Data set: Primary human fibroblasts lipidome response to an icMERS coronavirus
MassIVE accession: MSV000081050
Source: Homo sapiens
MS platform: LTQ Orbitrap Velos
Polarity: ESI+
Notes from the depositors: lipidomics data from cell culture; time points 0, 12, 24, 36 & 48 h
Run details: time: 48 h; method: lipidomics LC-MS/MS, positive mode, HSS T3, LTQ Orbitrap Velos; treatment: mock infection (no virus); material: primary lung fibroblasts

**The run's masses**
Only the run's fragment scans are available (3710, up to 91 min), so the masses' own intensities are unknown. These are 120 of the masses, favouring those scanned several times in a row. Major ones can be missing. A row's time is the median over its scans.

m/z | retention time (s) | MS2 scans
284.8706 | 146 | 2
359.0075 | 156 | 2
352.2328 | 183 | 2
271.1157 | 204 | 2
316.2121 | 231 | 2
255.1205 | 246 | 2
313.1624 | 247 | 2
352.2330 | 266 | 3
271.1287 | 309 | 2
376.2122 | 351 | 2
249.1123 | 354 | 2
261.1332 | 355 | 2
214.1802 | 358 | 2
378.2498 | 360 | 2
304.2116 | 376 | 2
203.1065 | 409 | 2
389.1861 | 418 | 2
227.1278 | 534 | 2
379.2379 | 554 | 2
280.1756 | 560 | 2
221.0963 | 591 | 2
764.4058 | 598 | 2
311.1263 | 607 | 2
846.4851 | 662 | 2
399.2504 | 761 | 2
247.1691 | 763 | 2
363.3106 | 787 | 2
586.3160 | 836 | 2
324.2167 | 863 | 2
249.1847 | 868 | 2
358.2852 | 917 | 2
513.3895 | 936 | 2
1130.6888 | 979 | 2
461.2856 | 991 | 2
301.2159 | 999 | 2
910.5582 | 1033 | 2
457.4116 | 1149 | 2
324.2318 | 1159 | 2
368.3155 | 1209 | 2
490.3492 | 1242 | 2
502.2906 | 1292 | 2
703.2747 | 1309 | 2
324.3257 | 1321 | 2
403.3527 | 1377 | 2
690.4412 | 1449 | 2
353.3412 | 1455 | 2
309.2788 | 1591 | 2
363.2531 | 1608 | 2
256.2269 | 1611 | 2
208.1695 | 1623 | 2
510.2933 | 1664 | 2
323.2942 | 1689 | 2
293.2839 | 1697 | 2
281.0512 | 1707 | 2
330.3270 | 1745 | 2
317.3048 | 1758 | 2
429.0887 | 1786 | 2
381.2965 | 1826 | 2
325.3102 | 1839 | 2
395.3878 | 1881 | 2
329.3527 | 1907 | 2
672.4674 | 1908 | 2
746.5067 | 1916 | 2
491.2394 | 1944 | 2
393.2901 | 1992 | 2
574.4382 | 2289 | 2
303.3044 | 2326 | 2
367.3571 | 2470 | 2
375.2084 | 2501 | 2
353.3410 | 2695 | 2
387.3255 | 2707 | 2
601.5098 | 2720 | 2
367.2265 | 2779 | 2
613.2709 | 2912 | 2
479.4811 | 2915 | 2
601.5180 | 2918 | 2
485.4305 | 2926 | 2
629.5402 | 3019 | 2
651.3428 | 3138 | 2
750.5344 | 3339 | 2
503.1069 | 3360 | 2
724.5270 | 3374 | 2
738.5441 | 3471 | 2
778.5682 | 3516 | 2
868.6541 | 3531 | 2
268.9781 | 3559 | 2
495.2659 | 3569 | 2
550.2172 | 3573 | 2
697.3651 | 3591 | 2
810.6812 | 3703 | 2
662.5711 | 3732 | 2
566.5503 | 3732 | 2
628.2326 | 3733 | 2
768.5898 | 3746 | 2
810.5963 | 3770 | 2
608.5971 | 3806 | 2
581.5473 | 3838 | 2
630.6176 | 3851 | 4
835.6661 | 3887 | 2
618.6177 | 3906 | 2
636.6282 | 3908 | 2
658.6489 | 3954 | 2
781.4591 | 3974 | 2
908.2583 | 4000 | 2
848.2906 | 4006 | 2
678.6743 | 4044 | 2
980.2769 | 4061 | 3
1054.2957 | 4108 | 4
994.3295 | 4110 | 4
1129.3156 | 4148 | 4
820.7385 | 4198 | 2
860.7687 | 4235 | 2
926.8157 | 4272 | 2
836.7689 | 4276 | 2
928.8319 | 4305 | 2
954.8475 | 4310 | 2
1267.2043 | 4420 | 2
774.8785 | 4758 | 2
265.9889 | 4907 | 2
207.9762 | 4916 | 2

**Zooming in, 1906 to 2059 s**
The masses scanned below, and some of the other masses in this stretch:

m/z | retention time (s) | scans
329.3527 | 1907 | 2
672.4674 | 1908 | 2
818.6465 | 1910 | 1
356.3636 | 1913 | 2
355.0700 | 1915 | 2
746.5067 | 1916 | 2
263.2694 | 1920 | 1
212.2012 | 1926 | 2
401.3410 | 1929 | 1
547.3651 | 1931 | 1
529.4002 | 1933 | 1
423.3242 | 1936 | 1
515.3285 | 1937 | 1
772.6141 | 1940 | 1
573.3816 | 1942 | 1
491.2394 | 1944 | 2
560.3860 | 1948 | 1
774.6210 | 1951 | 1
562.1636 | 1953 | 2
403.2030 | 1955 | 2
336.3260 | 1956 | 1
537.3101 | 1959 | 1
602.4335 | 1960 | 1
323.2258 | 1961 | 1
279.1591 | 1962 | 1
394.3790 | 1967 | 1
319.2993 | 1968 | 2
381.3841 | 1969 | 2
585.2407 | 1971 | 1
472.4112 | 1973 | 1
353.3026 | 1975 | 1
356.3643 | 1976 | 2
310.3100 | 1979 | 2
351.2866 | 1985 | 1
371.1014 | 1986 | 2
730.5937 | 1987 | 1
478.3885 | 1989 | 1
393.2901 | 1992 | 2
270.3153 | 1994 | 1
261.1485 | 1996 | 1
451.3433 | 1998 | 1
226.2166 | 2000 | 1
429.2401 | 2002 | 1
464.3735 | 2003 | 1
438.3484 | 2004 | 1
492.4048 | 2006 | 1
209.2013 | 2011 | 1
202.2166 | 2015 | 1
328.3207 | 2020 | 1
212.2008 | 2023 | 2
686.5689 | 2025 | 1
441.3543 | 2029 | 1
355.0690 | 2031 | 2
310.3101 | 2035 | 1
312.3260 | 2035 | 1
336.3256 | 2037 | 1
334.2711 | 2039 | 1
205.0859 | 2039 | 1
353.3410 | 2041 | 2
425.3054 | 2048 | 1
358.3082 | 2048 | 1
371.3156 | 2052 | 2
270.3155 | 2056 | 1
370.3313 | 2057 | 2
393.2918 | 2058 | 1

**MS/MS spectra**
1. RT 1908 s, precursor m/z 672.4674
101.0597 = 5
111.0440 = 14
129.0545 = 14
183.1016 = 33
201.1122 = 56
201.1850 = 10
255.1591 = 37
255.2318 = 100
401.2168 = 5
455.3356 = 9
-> Tentative composition C36H66NO10+.
Peaks:
- 101.0597 C5H9O2+
- 111.0440 C6H7O2+
- 129.0545 C6H9O3+
- 183.1016 C10H15O3+
- 201.1122 C10H17O4+
- 201.1850 C12H25O2+
- 255.1591 C14H23O4+
- 255.2318 C16H31O2+
- 401.2168 C20H33O8+
- 455.3356 C26H47O6+

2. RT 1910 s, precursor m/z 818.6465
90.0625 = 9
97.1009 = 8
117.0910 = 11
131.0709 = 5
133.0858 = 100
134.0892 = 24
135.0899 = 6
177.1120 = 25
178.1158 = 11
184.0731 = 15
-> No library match. No formula scored well. Low-mass fragments fit 133.0858 C6H13O3+, 117.0910 C6H13O2+, 97.1009 C7H13+.

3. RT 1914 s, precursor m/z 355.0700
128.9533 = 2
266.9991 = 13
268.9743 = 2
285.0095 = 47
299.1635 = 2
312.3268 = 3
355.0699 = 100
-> Reads as siloxane background ion.

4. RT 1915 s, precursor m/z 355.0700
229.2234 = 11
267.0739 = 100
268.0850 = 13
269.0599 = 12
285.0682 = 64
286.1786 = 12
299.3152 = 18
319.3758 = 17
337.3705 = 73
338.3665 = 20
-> Reads as siloxane background ion. This scan alone may not settle the call.

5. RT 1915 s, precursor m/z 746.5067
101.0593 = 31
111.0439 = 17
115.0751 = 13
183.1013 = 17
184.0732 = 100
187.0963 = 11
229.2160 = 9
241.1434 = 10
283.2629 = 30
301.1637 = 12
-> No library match. No formula scored well. Low-mass fragments fit 115.0751 C6H11O2+, 111.0439 C6H7O2+.

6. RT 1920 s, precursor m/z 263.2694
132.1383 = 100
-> Tentative composition C14H35N2O2+. This scan alone may not settle the call.
Peaks:
- 132.1383 C7H18NO+

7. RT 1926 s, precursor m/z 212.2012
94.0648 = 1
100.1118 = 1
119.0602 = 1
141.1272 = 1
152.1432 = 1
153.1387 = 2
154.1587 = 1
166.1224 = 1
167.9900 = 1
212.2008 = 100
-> Tentative composition C13H26NO+. This scan alone may not settle the call.
Peaks:
- 94.0648 C6H8N+
- 100.1118 C6H14N+
- 141.1272 C9H17O+
- 152.1432 C10H18N+
- 154.1587 C10H20N+
- 212.2008 C13H26NO+ (precursor)

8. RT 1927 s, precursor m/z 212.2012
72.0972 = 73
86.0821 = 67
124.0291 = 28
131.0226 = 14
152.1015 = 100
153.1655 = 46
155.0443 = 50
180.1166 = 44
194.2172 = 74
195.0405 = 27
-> Tentative composition C13H26NO+. This scan alone may not settle the call. Much of the strong signal is not assigned to this ion.

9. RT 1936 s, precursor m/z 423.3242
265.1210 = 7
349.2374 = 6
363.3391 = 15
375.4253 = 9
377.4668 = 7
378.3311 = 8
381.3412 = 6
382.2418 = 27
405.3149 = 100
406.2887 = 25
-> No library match. Ranked ion formulas (unconfirmed): C29H43O2+ 0.17. Mass differences fit H2O to 405.3149.

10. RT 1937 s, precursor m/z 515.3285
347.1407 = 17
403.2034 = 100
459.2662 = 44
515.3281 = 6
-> Ion C31H48O4P+, likely [M+H]+ of C31H47O4P; structure open.
Peaks:
- 347.1407 C19H24O4P+
- 403.2034 C23H32O4P+
- 459.2662 C27H40O4P+
- 515.3281 C31H48O4P+ (precursor)

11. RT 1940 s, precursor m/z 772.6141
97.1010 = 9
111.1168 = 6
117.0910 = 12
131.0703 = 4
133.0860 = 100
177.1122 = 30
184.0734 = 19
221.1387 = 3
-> [M+NH4]+ of C40H82O12; a weak lead is CCCCCCCCCCCCCCCCCCOCCOCCOCCOCCOCCOCCOCCOCCOCCOCCOCCO or something close to it. Likely class: Organooxygen compounds.
Peaks:
- 97.1010 C7H13+
- 111.1168 C8H15+
- 117.0910 C6H13O2+
- 131.0703 C6H11O3+
- 133.0860 C6H13O3+
- 177.1122 C8H17O4+

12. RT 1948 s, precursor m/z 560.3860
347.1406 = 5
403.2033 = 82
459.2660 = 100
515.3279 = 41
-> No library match. Ranked ion formulas (unconfirmed): C33H55NO4P+ 0.32. Mass differences fit C2H7N to 515.3279.

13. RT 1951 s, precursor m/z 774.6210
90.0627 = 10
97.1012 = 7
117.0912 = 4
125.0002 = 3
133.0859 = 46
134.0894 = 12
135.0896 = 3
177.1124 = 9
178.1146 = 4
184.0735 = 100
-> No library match. No formula scored well. Low-mass fragments fit 133.0859 C6H13O3+, 97.1012 C7H13+.

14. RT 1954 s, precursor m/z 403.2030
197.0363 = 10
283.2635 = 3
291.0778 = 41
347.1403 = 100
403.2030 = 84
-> Tentative composition C23H32O4P+.
Chance of each structure for C23H31O4P [M+H]+:
- Cc1cc2c(c(C(C)(C)C)c1)OP(=O)(O)Oc1c(cc(C)cc1C(C)(C)C)C2: 16%
- none of these: 84%
Peaks:
- 197.0363 C9H10O3P+
- 291.0778 C15H16O4P+
- 347.1403 C19H24O4P+
- 403.2030 C23H32O4P+ (precursor)

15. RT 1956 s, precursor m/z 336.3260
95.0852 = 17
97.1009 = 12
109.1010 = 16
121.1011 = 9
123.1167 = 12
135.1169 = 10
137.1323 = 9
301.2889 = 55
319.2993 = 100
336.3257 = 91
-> Composition C22H42NO+; not identified further.
Peaks:
- 95.0852 C7H11+
- 97.1009 C7H13+
- 109.1010 C8H13+
- 121.1011 C9H13+
- 123.1167 C9H15+
- 135.1169 C10H15+
- 137.1323 C10H17+
- 301.2889 C22H37+
- 319.2993 C22H39O+
- 336.3257 C22H42NO+ (precursor)

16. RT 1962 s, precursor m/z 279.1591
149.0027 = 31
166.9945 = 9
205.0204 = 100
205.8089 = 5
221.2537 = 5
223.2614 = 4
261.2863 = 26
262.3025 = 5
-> Composition C16H23O4+; not identified further. This scan alone may not settle the call. Much of the strong signal is not assigned to this ion.

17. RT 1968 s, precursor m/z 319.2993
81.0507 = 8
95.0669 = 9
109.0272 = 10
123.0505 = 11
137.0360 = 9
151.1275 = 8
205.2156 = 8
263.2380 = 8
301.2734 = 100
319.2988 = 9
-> Composition C22H39O+; not identified further. This scan alone may not settle the call. Much of the strong signal is not assigned to this ion.

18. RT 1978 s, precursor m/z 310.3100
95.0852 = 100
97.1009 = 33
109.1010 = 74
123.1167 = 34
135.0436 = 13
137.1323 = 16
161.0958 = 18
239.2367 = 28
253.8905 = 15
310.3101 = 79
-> Tentative composition C20H40NO+. This scan alone may not settle the call.
Peaks:
- 95.0852 C7H11+
- 97.1009 C7H13+
- 109.1010 C8H13+
- 123.1167 C9H15+
- 137.1323 C10H17+
- 239.2367 C16H31O+
- 310.3101 C20H40NO+ (precursor)

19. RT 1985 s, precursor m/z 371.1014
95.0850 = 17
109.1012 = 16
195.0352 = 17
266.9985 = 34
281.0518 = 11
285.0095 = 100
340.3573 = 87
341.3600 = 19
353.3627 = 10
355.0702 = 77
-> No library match. No formula scored well. Low-mass fragments fit 109.1012 C8H13+, 95.0850 C7H11+.

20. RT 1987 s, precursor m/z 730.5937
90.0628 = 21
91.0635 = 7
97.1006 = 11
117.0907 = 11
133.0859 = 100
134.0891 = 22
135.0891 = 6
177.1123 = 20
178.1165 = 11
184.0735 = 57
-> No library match. No formula scored well. Low-mass fragments fit 133.0859 C6H13O3+, 117.0907 C6H13O2+, 97.1006 C7H13+.

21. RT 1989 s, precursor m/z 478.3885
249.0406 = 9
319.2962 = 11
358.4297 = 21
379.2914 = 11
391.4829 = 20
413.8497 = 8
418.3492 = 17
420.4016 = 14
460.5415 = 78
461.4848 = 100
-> Tentative composition C29H52NO4+. Much of the strong signal is not assigned to this ion.

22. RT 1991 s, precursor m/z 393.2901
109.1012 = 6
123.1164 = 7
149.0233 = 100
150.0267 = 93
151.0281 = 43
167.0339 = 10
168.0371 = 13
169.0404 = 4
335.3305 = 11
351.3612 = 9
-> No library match. No formula scored well. Low-mass fragments fit 123.1164 C9H15+, 109.1012 C8H13+.

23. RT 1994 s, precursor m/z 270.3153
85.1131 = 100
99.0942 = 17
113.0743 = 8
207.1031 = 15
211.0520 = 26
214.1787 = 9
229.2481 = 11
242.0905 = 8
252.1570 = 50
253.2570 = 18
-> Tentative composition C18H40N+.

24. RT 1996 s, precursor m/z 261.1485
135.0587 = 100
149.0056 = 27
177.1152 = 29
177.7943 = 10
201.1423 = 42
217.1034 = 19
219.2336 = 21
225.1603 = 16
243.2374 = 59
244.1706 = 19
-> Tentative composition C16H21O3+. Another ion of the same compound would help confirm this. Much of the strong signal is not assigned to this ion.

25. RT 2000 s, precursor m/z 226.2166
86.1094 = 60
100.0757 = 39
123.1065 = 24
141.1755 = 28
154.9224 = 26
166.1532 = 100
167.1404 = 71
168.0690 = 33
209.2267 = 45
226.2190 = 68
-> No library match. No formula scored well. Low-mass fragments fit 100.0757 C5H10NO+.

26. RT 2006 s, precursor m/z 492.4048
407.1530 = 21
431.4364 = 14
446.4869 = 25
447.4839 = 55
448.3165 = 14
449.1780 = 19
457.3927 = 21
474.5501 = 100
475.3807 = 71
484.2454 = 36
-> Tentative composition C30H54NO4+. Much of the strong signal is not assigned to this ion.

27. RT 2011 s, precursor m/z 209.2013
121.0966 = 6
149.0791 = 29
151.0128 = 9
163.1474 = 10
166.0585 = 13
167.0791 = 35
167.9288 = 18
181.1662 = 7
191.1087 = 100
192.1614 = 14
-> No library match. No formula scored well. Low-mass fragments fit 163.1474 C12H19+.

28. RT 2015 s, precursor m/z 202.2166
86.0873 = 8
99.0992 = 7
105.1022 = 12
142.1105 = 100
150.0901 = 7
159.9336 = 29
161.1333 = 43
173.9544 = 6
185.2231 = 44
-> Tentative composition C12H28NO+. Much of the strong signal is not assigned to this ion.

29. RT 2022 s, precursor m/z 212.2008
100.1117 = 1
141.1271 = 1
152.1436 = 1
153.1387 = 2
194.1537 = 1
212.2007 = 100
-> Ion C13H26NO+, likely [M+H]+ of C13H25NO; structure open.

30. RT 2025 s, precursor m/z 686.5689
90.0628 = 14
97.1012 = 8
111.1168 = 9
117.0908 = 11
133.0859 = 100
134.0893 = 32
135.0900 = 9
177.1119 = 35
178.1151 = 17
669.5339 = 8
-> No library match. No formula scored well. Low-mass fragments fit 133.0859 C6H13O3+, 117.0908 C6H13O2+, 111.1168 C8H15+, 97.1012 C7H13+.

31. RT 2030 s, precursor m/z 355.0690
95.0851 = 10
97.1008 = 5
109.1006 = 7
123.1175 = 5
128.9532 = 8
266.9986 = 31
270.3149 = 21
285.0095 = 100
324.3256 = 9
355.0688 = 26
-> Reads as siloxane background ion. This scan alone may not settle the call.

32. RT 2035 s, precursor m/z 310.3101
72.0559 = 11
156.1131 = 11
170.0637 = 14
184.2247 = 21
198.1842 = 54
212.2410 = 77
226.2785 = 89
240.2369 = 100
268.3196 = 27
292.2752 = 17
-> Tentative composition C20H40NO+. Much of the strong signal is not assigned to this ion.

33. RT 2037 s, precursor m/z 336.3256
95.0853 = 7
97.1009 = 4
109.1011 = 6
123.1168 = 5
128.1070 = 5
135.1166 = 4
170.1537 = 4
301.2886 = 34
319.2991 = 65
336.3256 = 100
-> Composition C22H42NO+; not identified further.
Peaks:
- 95.0853 C7H11+
- 97.1009 C7H13+
- 109.1011 C8H13+
- 123.1168 C9H15+
- 128.1070 C7H14NO+
- 135.1166 C10H15+
- 170.1537 C10H20NO+
- 301.2886 C22H37+
- 319.2991 C22H39O+
- 336.3256 C22H42NO+ (precursor)

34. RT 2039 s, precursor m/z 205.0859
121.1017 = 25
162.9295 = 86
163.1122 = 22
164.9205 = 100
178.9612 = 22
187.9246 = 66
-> Reads as inorganic or metal-containing ion.

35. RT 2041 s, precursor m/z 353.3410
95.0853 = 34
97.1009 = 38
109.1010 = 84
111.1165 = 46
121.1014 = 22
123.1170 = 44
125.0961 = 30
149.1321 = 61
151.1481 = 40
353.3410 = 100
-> Ion C23H45O2+, likely [M+H]+ of C23H44O2; structure open.
Peaks:
- 95.0853 C7H11+
- 97.1009 C7H13+
- 109.1010 C8H13+
- 111.1165 C8H15+
- 121.1014 C9H13+
- 123.1170 C9H15+
- 125.0961 C8H13O+
- 149.1321 C11H17+
- 151.1481 C11H19+
- 353.3410 C23H45O2+ (precursor)

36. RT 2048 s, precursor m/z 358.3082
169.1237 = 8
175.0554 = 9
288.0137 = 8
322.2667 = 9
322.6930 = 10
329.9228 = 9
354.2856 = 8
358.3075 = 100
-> Composition C22H41NNaO+; not identified further. Another ion of the same compound would help confirm this.

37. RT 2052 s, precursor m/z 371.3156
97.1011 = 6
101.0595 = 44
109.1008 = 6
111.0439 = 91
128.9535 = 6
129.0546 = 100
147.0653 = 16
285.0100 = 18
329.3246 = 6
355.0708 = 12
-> Likely Di(2-ethylhexyl) adipate, CCCCC(CC)COC(=O)CCCCC(=O)OCC(CC)CCCC (C22H42O4, [M+H]+). Likely class: Fatty Acyls.
Chance of each structure for C22H42O4 [M+H]+:
- Di(2-ethylhexyl) adipate, CCCCC(CC)COC(=O)CCCCC(=O)OCC(CC)CCCC: 74%
- Dioctyl adipate, CCCCCCCCOC(=O)CCCCC(=O)OCCCCCCCC: 7%
- none of these: 19%
Peaks:
- 97.1011 C7H13+
- 101.0595 C5H9O2+
- 109.1008 C8H13+
- 111.0439 C6H7O2+
- 129.0546 C6H9O3+
- 147.0653 C6H11O4+

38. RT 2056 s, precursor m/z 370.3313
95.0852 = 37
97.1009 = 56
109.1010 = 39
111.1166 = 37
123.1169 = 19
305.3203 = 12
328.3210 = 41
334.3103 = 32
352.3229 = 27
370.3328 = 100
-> Ion C22H44NO3+, likely [M+H]+ of C22H43NO3; structure open.
Peaks:
- 95.0852 C7H11+
- 97.1009 C7H13+
- 109.1010 C8H13+
- 111.1166 C8H15+
- 123.1169 C9H15+
- 328.3210 C20H42NO2+
- 334.3103 C22H40NO+
- 370.3328 C22H44NO3+ (precursor)

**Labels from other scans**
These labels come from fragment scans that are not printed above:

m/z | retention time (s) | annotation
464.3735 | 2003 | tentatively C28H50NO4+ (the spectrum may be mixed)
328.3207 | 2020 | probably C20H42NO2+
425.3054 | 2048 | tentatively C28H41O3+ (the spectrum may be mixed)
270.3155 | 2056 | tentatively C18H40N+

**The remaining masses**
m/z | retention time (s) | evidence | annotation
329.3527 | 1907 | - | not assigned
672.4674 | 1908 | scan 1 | tentatively C36H66NO10+
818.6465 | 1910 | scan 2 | not assigned
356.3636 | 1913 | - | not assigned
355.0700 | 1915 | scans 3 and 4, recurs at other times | probably a siloxane background ion (perhaps background, or a peak's tail)
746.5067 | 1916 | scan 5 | not assigned
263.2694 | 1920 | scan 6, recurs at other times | tentatively C14H35N2O2+ (perhaps background, or a peak's tail)
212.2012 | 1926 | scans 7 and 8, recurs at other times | tentatively C13H26NO+ (perhaps background, or a peak's tail)
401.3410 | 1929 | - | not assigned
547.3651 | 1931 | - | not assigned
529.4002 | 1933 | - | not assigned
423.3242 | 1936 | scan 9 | not assigned
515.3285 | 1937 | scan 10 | probably C31H47O4P [M+H]+
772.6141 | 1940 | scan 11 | tentatively CCCCCCCCCCCCCCCCCCOCCOCCOCCOCCOCCOCCOCCOCCOCCOCCOCCO or an isomer, C40H82O12 [M+NH4]+, usually a lab contaminant
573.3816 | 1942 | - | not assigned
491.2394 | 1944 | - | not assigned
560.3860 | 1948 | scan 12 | not assigned
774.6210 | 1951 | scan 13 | not assigned
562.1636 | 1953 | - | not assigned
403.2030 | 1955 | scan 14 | tentatively C23H32O4P+
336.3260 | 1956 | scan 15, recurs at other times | C22H42NO+ (perhaps background, or a peak's tail)
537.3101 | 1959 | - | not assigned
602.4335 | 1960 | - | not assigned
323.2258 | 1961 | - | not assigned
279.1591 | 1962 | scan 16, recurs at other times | probably C16H23O4+ (the spectrum may be mixed) (perhaps background, or a peak's tail)
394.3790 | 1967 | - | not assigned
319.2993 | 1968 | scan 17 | probably C22H39O+ (the spectrum may be mixed)
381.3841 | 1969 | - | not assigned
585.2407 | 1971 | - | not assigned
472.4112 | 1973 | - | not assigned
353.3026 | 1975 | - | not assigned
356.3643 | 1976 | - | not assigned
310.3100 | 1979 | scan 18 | tentatively C20H40NO+
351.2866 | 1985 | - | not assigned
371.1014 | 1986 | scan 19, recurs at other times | not assigned (perhaps background, or a peak's tail)
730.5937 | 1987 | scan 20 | not assigned
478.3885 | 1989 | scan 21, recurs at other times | tentatively C29H52NO4+ (the spectrum may be mixed) (perhaps background, or a peak's tail)
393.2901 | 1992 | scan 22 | not assigned
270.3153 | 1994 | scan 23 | tentatively C18H40N+
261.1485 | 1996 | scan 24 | tentatively C16H21O3+ (the spectrum may be mixed)
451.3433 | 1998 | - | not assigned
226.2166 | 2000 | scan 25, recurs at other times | not assigned (perhaps background, or a peak's tail)
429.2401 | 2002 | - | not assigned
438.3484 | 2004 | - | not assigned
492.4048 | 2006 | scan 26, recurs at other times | tentatively C30H54NO4+ (the spectrum may be mixed) (perhaps background, or a peak's tail)
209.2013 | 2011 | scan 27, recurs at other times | not assigned (perhaps background, or a peak's tail)
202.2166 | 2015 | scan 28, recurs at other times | tentatively C12H28NO+ (the spectrum may be mixed) (perhaps background, or a peak's tail)
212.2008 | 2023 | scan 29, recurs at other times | probably C13H25NO [M+H]+ (perhaps background, or a peak's tail)
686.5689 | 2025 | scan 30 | not assigned
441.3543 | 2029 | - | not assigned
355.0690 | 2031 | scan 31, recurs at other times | probably a siloxane background ion (perhaps background, or a peak's tail)
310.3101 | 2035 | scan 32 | tentatively C20H40NO+ (the spectrum may be mixed)
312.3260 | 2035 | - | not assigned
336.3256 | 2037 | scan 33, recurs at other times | C22H42NO+ (perhaps background, or a peak's tail)
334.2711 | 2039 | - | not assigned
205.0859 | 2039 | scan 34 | probably an inorganic or metal-containing ion
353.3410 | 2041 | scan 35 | probably C23H44O2 [M+H]+
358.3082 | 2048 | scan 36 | probably C22H41NNaO+
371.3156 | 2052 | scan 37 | likely Di(2-ethylhexyl) adipate, C22H42O4 [M+H]+, usually a lab contaminant
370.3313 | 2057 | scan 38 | probably C22H43NO3 [M+H]+
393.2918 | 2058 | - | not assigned